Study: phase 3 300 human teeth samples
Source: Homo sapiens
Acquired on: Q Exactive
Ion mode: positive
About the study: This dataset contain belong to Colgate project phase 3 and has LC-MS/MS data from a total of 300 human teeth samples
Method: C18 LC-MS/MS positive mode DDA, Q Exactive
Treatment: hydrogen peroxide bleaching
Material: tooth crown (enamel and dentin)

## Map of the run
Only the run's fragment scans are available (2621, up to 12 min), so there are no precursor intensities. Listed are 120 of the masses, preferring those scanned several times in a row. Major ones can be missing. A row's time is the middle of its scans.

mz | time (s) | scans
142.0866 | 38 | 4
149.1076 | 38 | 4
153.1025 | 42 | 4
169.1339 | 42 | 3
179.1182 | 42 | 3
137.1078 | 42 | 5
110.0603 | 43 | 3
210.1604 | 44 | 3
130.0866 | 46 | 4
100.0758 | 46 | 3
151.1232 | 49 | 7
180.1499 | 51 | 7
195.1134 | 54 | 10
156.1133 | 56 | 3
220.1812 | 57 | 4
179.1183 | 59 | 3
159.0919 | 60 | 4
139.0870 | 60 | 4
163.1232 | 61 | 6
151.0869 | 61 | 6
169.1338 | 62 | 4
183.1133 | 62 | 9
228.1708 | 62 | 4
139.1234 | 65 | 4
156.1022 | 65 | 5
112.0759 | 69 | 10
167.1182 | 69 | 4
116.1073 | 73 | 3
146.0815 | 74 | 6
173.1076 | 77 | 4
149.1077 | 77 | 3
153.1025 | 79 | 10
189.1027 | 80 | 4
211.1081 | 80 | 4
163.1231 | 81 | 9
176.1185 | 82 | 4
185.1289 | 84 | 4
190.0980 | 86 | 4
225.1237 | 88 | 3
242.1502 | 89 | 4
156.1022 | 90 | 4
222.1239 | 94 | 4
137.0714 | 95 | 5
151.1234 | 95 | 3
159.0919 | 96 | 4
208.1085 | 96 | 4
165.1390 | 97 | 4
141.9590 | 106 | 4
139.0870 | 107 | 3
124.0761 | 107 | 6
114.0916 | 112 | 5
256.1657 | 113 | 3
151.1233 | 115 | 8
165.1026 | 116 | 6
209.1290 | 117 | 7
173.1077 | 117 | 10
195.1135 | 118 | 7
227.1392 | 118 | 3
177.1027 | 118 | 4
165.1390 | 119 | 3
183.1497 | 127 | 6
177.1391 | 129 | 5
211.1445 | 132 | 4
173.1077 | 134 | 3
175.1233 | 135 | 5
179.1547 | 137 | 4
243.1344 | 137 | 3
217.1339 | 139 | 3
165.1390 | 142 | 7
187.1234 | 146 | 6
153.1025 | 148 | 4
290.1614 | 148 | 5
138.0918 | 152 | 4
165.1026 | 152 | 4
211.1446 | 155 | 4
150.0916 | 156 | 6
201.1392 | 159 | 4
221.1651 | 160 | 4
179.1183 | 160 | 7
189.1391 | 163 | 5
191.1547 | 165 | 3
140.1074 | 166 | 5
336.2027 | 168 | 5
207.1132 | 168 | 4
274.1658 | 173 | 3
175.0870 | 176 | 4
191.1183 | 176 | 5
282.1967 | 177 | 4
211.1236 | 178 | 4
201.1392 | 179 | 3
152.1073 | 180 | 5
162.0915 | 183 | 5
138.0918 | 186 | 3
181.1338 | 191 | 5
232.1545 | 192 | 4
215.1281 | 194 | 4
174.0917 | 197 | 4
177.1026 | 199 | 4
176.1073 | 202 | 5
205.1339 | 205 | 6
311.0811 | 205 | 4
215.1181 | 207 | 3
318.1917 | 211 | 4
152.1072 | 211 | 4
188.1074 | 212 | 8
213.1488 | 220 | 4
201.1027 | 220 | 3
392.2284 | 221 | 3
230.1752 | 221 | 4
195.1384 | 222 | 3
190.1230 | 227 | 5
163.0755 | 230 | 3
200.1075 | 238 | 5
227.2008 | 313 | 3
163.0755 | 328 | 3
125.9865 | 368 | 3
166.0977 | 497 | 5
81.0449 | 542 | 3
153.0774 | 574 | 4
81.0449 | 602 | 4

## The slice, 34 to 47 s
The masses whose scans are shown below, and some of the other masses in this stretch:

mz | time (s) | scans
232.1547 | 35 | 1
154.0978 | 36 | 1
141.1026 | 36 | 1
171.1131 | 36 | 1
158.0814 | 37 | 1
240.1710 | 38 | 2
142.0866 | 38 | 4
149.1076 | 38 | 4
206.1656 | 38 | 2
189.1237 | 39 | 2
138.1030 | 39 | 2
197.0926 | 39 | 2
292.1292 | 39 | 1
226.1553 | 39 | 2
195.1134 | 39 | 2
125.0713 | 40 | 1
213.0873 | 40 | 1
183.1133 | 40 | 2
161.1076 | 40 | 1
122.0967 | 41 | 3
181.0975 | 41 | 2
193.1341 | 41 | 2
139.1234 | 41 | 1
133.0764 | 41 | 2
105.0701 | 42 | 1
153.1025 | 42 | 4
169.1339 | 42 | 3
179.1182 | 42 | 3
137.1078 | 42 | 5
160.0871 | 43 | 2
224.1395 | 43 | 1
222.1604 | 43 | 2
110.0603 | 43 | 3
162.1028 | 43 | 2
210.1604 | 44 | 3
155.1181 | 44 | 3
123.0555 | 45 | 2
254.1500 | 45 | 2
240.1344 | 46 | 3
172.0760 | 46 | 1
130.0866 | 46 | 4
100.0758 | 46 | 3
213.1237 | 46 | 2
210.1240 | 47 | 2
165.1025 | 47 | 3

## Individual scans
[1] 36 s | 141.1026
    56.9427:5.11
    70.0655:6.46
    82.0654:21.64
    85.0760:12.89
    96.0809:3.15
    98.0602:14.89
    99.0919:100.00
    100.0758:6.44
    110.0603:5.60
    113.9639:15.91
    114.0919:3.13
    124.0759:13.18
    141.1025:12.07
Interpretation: The ion is C7H13N2O+. (p = 0.99).
Assigned peaks:
  m/z 141.1025 C7H13N2O+ (precursor)
  m/z 124.0759 C7H10NO+ (NH3 lost)
  m/z 110.0603 C6H8NO+ (CH5N lost)
  m/z 100.0758 C5H10NO+ (C2H3N lost)
  m/z 99.0919 C5H11N2+ (C2H2O lost)
  m/z 98.0602 C5H8NO+ (C2H5N lost)
  m/z 85.0760 C4H9N2+ (C3H4O lost)
  m/z 82.0654 C5H8N+ (C2H5NO lost)
  m/z 70.0655 C4H8N+ (C3H5NO lost)

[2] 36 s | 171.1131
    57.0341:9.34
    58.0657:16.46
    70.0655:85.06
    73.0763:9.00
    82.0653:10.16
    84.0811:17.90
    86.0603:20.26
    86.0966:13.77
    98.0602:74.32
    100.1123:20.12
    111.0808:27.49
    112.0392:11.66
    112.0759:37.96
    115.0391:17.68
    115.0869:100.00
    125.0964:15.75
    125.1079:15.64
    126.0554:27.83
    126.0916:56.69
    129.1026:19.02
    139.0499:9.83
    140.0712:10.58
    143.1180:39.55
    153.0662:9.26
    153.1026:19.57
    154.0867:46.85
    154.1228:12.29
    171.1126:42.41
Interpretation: The ion is C8H15N2O2+. (p = 1.00).
Assigned peaks:
  m/z 171.1126 C8H15N2O2+ (precursor)
  m/z 154.0867 C8H12NO2+ (NH3 lost)
  m/z 153.1026 C8H13N2O+ (H2O lost)
  m/z 143.1180 C7H15N2O+ (CO lost)
  m/z 140.0712 C7H10NO2+ (CH5N lost)
  m/z 129.1026 C6H13N2O+ (C2H2O lost)
  m/z 126.0916 C7H12NO+ (CH3NO lost)
  m/z 126.0554 C6H8NO2+ (C2H7N lost)
  m/z 125.1079 C7H13N2+ (CH2O2 lost)
  m/z 115.0869 C5H11N2O+ (C3H4O lost)
  m/z 112.0759 C6H10NO+ (C2H5NO lost)
  m/z 112.0392 C5H6NO2+ (C3H9N lost)
  m/z 111.0808 C7H11O+ (CH4N2O lost)
  m/z 100.1123 C6H14N+ (C2HNO2 lost)
  m/z 98.0602 C5H8NO+ (C3H7NO lost)
  m/z 86.0966 C5H12N+ (C3H3NO2 lost)
  m/z 86.0603 C4H8NO+ (C4H7NO lost)
  m/z 84.0811 C5H10N+ (C3H5NO2 lost)
  m/z 82.0653 C5H8N+ (C3H7NO2 lost)
  m/z 73.0763 C3H9N2+ (C5H6O2 lost)
  m/z 70.0655 C4H8N+ (C4H7NO2 lost)
  m/z 58.0657 C3H8N+ (C5H7NO2 lost)
  m/z 57.0341 C3H5O+ (C5H10N2O lost)

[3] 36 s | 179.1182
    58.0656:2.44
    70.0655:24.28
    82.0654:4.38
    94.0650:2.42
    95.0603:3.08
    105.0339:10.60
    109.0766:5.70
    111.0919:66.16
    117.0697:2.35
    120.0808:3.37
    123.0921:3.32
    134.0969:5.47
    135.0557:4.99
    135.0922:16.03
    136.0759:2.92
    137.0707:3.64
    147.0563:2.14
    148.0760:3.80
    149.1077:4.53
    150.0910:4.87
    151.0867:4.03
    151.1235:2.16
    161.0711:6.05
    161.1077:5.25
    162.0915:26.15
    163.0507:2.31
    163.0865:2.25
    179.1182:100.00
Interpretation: The ion is C10H15N2O+. (p = 0.98).
Assigned peaks:
  m/z 179.1182 C10H15N2O+ (precursor)
  m/z 162.0915 C10H12NO+ (NH3 lost)
  m/z 161.1077 C10H13N2+ (H2O lost)
  m/z 151.0867 C8H11N2O+ (C2H4 lost)
  m/z 150.0910 C9H12NO+ (CH3N lost)
  m/z 149.1077 C9H13N2+ (CH2O lost)
  m/z 148.0760 C9H10NO+ (CH5N lost)
  m/z 137.0707 C7H9N2O+ (C3H6 lost)
  m/z 136.0759 C8H10NO+ (C2H5N lost)
  m/z 135.0922 C8H11N2+ (C2H4O lost)
  m/z 135.0557 C7H7N2O+ (C3H8 lost)
  m/z 134.0969 C9H12N+ (CH3NO lost)
  m/z 123.0921 C7H11N2+ (C3H4O lost)
  m/z 120.0808 C8H10N+ (C2H5NO lost)
  m/z 111.0919 C6H11N2+ (C4H4O lost)
  m/z 109.0766 C6H9N2+ (C4H6O lost)
  m/z 105.0339 C7H5O+ (C3H10N2 lost)
  m/z 95.0603 C5H7N2+ (C5H8O lost)
  m/z 82.0654 C5H8N+ (C5H7NO lost)
  m/z 70.0655 C4H8N+ (C6H7NO lost)

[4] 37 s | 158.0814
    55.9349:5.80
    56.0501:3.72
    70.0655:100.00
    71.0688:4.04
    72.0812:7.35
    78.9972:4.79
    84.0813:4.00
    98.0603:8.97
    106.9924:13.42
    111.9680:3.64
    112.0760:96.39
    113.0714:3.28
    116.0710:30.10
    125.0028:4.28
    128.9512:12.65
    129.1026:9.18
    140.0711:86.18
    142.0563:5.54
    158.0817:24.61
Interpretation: Ion C7H12NO3+, likely [M+H]+ of C7H11NO3; structure open. (p = 0.96).
Candidates for C7H11NO3 [M+H]+, with the chance of each:
  N-acetylproline, CC(=O)N1CCCC1C(=O)O: 0.45
  not listed: 0.55
Assigned peaks:
  m/z 158.0817 C7H12NO3+ (precursor)
  m/z 140.0711 C7H10NO2+ (H2O lost)
  m/z 116.0710 C5H10NO2+ (C2H2O lost)
  m/z 112.0760 C6H10NO+ (CH2O2 lost)
  m/z 98.0603 C5H8NO+ (C2H4O2 lost)
  m/z 72.0812 C4H10N+ (C3H2O3 lost)
  m/z 70.0655 C4H8N+ (C3H4O3 lost)

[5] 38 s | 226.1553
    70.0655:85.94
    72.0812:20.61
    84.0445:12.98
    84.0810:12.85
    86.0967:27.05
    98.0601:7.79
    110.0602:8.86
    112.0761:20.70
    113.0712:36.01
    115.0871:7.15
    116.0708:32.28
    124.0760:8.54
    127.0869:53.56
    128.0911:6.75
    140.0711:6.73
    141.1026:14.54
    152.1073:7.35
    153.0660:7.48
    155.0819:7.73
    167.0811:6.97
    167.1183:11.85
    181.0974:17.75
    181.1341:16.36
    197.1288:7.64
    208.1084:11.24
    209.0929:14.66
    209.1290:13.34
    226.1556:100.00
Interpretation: Ion C11H20N3O2+, likely [M+H]+ of C11H19N3O2; structure open. (p = 0.82).
Assigned peaks:
  m/z 226.1556 C11H20N3O2+ (precursor)
  m/z 209.1290 C11H17N2O2+ (NH3 lost)
  m/z 197.1288 C10H17N2O2+ (CH3N lost)
  m/z 181.1341 C10H17N2O+ (CH3NO lost)
  m/z 181.0974 C9H13N2O2+ (C2H7N lost)
  m/z 167.1183 C9H15N2O+ (C2H5NO lost)
  m/z 167.0811 C8H11N2O2+ (C3H9N lost)
  m/z 155.0819 C7H11N2O2+ (C4H9N lost)
  m/z 153.0660 C7H9N2O2+ (C4H11N lost)
  m/z 152.1073 C9H14NO+ (C2H6N2O lost)
  m/z 141.1026 C7H13N2O+ (C4H7NO lost)
  m/z 140.0711 C7H10NO2+ (C4H10N2 lost)
  m/z 127.0869 C6H11N2O+ (C5H9NO lost)
  m/z 124.0760 C7H10NO+ (C4H10N2O lost)
  m/z 116.0708 C5H10NO2+ (C6H10N2 lost)
  m/z 115.0871 C5H11N2O+ (C6H9NO lost)
  m/z 113.0712 C5H9N2O+ (C6H11NO lost)
  m/z 112.0761 C6H10NO+ (C5H10N2O lost)
  m/z 110.0602 C6H8NO+ (C5H12N2O lost)
  m/z 98.0601 C5H8NO+ (C6H12N2O lost)
  m/z 86.0967 C5H12N+ (C6H8N2O2 lost)
  m/z 84.0810 C5H10N+ (C6H10N2O2 lost)
  m/z 84.0445 C4H6NO+ (C7H14N2O lost)
  m/z 72.0812 C4H10N+ (C7H10N2O2 lost)
  m/z 70.0655 C4H8N+ (C7H12N2O2 lost)

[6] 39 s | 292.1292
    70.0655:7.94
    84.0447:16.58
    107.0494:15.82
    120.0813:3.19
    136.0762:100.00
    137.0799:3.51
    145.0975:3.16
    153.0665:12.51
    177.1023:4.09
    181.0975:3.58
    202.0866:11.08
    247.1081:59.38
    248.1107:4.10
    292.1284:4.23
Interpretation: The ion is C14H18N3O4+. (p = 1.00). Class: Carboxylic acids and derivatives.
Candidates for C14H17N3O4 [M+H]+, with the chance of each:
  NC(=O)CCC1NC(=O)C(Cc2ccc(O)cc2)NC1=O (in silico): 0.12
  not listed: 0.88
Assigned peaks:
  m/z 292.1284 C14H18N3O4+ (precursor)
  m/z 247.1081 C13H15N2O3+ (CH3NO lost)
  m/z 202.0866 C12H12NO2+ (C2H6N2O2 lost)
  m/z 177.1023 C10H13N2O+ (C4H5NO3 lost)
  m/z 153.0665 C7H9N2O2+ (C7H9NO2 lost)
  m/z 136.0762 C8H10NO+ (C6H8N2O3 lost)
  m/z 107.0494 C7H7O+ (C7H11N3O3 lost)
  m/z 84.0447 C4H6NO+
  m/z 70.0655 C4H8N+

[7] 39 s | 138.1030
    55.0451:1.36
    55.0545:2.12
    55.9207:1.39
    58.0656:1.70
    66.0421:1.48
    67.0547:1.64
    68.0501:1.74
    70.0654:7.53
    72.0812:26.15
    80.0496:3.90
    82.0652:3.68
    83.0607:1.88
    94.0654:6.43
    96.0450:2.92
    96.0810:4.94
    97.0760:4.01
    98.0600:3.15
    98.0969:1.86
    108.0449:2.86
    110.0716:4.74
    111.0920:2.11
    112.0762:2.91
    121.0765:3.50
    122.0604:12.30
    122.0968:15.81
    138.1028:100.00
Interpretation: Ion C7H12N3+, likely [M+H]+ of C7H11N3; structure open. (p = 0.82).
Candidates for C7H11N3 [M+H]+, with the chance of each:
  4a,5,6,7,8,8a-hexahydropyrido[3,4-d]pyrimidine, C1=NC=NC2CNCCC12: 0.10
  not listed: 0.90
Assigned peaks:
  m/z 138.1028 C7H12N3+ (precursor)
  m/z 121.0765 C7H9N2+ (NH3 lost)
  m/z 111.0920 C6H11N2+ (HCN lost)
  m/z 110.0716 C5H8N3+ (C2H4 lost)
  m/z 98.0969 C6H12N+ (CN2 lost)
  m/z 97.0760 C5H9N2+ (C2H3N lost)
  m/z 96.0810 C6H10N+ (CH2N2 lost)
  m/z 94.0654 C6H8N+ (CH4N2 lost)
  m/z 83.0607 C4H7N2+ (C3H5N lost)
  m/z 82.0652 C5H8N+ (C2H4N2 lost)
  m/z 80.0496 C5H6N+ (C2H6N2 lost)
  m/z 72.0812 C4H10N+ (C3H2N2 lost)
  m/z 70.0654 C4H8N+ (C3H4N2 lost)
  m/z 68.0501 C4H6N+ (C3H6N2 lost)
  m/z 67.0547 C5H7+ (C2H5N3 lost)
  m/z 58.0656 C3H8N+ (C4H4N2 lost)
  m/z 55.0545 C4H7+ (C3H5N3 lost)

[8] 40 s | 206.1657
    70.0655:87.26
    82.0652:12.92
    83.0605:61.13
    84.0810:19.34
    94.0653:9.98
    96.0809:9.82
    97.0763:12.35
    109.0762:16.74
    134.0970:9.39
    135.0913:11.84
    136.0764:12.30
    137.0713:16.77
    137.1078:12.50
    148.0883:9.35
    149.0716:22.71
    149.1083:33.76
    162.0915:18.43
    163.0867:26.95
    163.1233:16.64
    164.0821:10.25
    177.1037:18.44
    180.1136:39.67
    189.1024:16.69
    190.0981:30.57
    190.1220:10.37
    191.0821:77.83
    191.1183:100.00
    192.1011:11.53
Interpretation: The ion is C12H20N3+. This scan alone may not settle the call. Some main peaks are unassigned, so the spectrum may be mixed.

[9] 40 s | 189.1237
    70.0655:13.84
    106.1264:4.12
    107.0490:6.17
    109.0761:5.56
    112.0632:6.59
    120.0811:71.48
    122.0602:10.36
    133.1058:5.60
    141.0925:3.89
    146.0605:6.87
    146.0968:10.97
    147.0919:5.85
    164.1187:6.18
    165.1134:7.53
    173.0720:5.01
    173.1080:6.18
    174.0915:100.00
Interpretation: The ion is C8H17N2O3+. Some main peaks are unassigned, so the spectrum may be mixed.

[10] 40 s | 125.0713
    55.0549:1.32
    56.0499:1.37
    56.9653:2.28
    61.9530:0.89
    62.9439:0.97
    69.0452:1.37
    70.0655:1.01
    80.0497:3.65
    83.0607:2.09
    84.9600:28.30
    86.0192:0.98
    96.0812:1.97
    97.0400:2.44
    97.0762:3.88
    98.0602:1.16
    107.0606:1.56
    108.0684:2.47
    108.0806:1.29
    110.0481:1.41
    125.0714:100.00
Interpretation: Best ion formula, uncertain: C6H9N2O+.

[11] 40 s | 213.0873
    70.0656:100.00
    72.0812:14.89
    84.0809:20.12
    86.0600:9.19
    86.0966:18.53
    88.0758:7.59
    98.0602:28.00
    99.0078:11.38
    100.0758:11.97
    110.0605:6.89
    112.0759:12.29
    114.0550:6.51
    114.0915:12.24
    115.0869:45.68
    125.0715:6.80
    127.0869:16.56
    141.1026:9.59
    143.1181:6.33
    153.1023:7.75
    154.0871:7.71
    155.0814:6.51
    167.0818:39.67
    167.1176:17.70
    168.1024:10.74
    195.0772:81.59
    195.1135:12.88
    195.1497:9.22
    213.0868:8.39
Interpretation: Tentatively 4-oxo-4-[(2-oxopiperidin-3-yl)amino]but-2-enoic acid, O=C(O)C=CC(=O)NC1CCCNC1=O or a related isomer (C9H12N2O4, [M+H]+). (p = 0.51). Class: Carboxylic acids and derivatives.
Candidates for C9H12N2O4 [M+H]+, with the chance of each:
  4-oxo-4-[(2-oxopiperidin-3-yl)amino]but-2-enoic acid, O=C(O)C=CC(=O)NC1CCCNC1=O: 0.20
  not listed: 0.80
Assigned peaks:
  m/z 213.0868 C9H13N2O4+ (precursor)
  m/z 195.0772 C9H11N2O3+ (H2O lost)
  m/z 167.0818 C8H11N2O2+ (CH2O2 lost)
  m/z 155.0814 C7H11N2O2+ (C2H2O2 lost)
  m/z 154.0871 C8H12NO2+ (CHNO2 lost)
  m/z 141.1026 C7H13N2O+ (C2O3 lost)
  m/z 127.0869 C6H11N2O+ (C3H2O3 lost)
  m/z 125.0715 C6H9N2O+ (C3H4O3 lost)
  m/z 115.0869 C5H11N2O+ (C4H2O3 lost)
  m/z 114.0915 C6H12NO+ (C3HNO3 lost)
  m/z 114.0550 C5H8NO2+ (C4H5NO2 lost)
  m/z 112.0759 C6H10NO+ (C3H3NO3 lost)
  m/z 110.0605 C6H8NO+ (C3H5NO3 lost)
  m/z 100.0758 C5H10NO+ (C4H3NO3 lost)
  m/z 99.0078 C4H3O3+ (C5H10N2O lost)
  m/z 98.0602 C5H8NO+ (C4H5NO3 lost)
  m/z 88.0758 C4H10NO+ (C5H3NO3 lost)
  m/z 86.0600 C4H8NO+ (C5H5NO3 lost)
  m/z 84.0809 C5H10N+ (C4H3NO4 lost)
  m/z 72.0812 C4H10N+ (C5H3NO4 lost)
  m/z 70.0656 C4H8N+ (C5H5NO4 lost)

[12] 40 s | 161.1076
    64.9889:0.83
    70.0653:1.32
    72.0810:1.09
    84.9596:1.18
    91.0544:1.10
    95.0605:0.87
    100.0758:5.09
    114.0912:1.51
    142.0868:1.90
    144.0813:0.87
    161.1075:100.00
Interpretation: The ion is C10H13N2+. This scan alone may not settle the call.

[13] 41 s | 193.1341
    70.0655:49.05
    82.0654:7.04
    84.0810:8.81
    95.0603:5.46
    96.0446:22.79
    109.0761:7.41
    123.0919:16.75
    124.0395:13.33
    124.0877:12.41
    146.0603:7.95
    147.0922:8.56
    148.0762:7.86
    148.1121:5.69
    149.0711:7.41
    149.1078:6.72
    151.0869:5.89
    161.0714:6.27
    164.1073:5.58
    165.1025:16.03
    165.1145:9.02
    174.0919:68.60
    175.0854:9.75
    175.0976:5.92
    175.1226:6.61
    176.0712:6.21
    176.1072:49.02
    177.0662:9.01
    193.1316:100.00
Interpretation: Losses from the precursor: NH3 to 176.1072, C2H4 to 165.1025, C2H7N to 148.0762, C2H6O to 147.0922. Ranked ion formulas (unconfirmed): C11H17N2O+, score 0.91. The first would be C11H16N2O as [M+H]+. Under C11H17N2O+: assigned ions: 176.1072 C11H14NO+, 175.1226 C11H15N2+, 165.1025 C9H13N2O+, 164.1073 C10H14NO+, 151.0869 C8H11N2O+, 149.1078 C9H13N2+, 149.0711 C8H9N2O+, 148.1121 C10H14N+, 148.0762 C9H10NO+, 147.0922 C9H11N2+, 123.0919 C7H11N2+, 109.0761 C6H9N2+, 96.0446 C5H6NO+, 95.0603 C5H7N2+, 84.0810 C5H10N+, 82.0654 C5H8N+, 70.0655 C4H8N+.

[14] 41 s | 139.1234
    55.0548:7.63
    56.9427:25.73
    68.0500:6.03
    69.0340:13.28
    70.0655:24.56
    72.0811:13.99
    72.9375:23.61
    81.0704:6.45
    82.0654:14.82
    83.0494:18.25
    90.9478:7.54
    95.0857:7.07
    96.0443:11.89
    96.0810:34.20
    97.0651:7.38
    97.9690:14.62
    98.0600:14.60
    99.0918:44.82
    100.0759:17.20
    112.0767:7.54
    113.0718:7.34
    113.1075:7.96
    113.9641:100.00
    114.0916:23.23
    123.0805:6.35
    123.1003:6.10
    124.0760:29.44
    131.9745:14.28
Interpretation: The ion is C8H15N2+. This scan alone may not settle the call. Some main peaks are unassigned, so the spectrum may be mixed.

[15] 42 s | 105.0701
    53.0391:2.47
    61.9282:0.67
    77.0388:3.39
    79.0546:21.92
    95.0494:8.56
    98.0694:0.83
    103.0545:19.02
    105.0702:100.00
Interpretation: The ion is C8H9+. (p = 1.00).
Assigned peaks:
  m/z 105.0702 C8H9+ (precursor)
  m/z 79.0546 C6H7+ (C2H2 lost)
  m/z 77.0388 C6H5+ (C2H4 lost)
  m/z 53.0391 C4H5+ (C4H4 lost)

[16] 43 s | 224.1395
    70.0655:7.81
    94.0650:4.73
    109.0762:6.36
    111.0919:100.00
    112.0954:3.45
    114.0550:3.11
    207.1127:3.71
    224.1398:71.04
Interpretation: The ion is C11H18N3O2+. (p = 0.95).
Assigned peaks:
  m/z 224.1398 C11H18N3O2+ (precursor)
  m/z 111.0919 C6H11N2+ (C5H7NO2 lost)
  m/z 109.0762 C6H9N2+ (C5H9NO2 lost)
  m/z 94.0650 C6H8N+ (C5H10N2O2 lost)
  m/z 70.0655 C4H8N+ (C7H10N2O2 lost)

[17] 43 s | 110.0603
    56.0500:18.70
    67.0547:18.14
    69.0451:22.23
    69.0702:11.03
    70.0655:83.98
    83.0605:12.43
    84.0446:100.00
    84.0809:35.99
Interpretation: The ion is C6H8NO+. (p = 1.00).
Assigned peaks:
  m/z 84.0446 C4H6NO+ (C2H2 lost)
  m/z 67.0547 C5H7+ (HNCO lost)
  m/z 56.0500 C3H6N+ (C3H2O lost)

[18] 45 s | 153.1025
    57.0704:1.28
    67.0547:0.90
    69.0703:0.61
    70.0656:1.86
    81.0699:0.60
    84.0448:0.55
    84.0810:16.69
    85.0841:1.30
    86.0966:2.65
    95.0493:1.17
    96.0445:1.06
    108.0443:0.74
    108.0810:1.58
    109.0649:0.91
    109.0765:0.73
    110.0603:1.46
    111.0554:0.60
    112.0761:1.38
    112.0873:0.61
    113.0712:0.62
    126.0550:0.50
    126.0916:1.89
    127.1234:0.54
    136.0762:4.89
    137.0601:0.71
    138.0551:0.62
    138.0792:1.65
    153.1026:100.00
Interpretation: The ion is C8H13N2O+. (p = 1.00).
Assigned peaks:
  m/z 153.1026 C8H13N2O+ (precursor)
  m/z 136.0762 C8H10NO+ (NH3 lost)
  m/z 126.0916 C7H12NO+ (HCN lost)
  m/z 112.0761 C6H10NO+ (C2H3N lost)
  m/z 110.0603 C6H8NO+ (C2H5N lost)
  m/z 109.0765 C6H9N2+ (C2H4O lost)
  m/z 109.0649 C7H9O+ (CH4N2 lost)
  m/z 108.0810 C7H10N+ (CH3NO lost)
  m/z 108.0443 C6H6NO+ (C2H7N lost)
  m/z 96.0445 C5H6NO+ (C3H7N lost)
  m/z 95.0493 C6H7O+ (C2H6N2 lost)
  m/z 86.0966 C5H12N+ (C3HNO lost)
  m/z 84.0810 C5H10N+ (C3H3NO lost)
  m/z 70.0656 C4H8N+ (C4H5NO lost)
  m/z 67.0547 C5H7+ (C3H6N2O lost)
  m/z 57.0704 C4H9+ (C4H4N2O lost)

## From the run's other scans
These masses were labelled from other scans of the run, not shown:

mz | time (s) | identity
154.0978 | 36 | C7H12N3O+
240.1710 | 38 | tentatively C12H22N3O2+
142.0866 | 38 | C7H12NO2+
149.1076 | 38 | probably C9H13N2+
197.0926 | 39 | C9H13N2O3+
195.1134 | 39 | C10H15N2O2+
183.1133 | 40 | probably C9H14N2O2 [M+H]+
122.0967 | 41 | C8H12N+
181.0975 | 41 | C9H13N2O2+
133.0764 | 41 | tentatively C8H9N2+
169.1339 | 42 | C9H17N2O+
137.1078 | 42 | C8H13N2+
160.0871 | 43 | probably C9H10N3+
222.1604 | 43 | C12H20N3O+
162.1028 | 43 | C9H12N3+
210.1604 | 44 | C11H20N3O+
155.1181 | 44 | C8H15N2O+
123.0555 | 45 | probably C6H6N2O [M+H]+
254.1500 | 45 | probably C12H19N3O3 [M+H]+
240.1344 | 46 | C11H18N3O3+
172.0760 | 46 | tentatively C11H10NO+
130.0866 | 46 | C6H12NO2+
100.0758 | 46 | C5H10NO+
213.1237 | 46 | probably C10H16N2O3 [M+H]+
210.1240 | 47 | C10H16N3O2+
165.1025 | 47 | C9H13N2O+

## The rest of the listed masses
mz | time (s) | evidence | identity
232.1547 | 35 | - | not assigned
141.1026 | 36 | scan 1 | C7H13N2O+
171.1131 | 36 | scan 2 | C8H15N2O2+
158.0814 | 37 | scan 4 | probably C7H11NO3 [M+H]+
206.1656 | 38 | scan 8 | probably C12H20N3+ (the spectrum may be mixed)
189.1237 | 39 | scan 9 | probably C8H17N2O3+ (the spectrum may be mixed)
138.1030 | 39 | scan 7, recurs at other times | probably C7H11N3 [M+H]+ (perhaps background, or a peak's tail)
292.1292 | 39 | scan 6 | C14H18N3O4+
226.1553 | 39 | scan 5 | probably C11H19N3O2 [M+H]+
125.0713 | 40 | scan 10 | tentatively C6H9N2O+
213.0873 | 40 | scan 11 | tentatively 4-oxo-4-[(2-oxopiperidin-3-yl)amino]but-2-enoic acid or an isomer, C9H12N2O4 [M+H]+
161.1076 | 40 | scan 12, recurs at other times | probably C10H13N2+ (perhaps background, or a peak's tail)
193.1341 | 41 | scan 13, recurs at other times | not assigned (perhaps background, or a peak's tail)
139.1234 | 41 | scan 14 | probably C8H15N2+ (the spectrum may be mixed)
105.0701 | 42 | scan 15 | C8H9+
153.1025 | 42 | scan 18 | C8H13N2O+
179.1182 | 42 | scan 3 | C10H15N2O+
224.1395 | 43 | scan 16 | C11H18N3O2+
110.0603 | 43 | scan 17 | C6H8NO+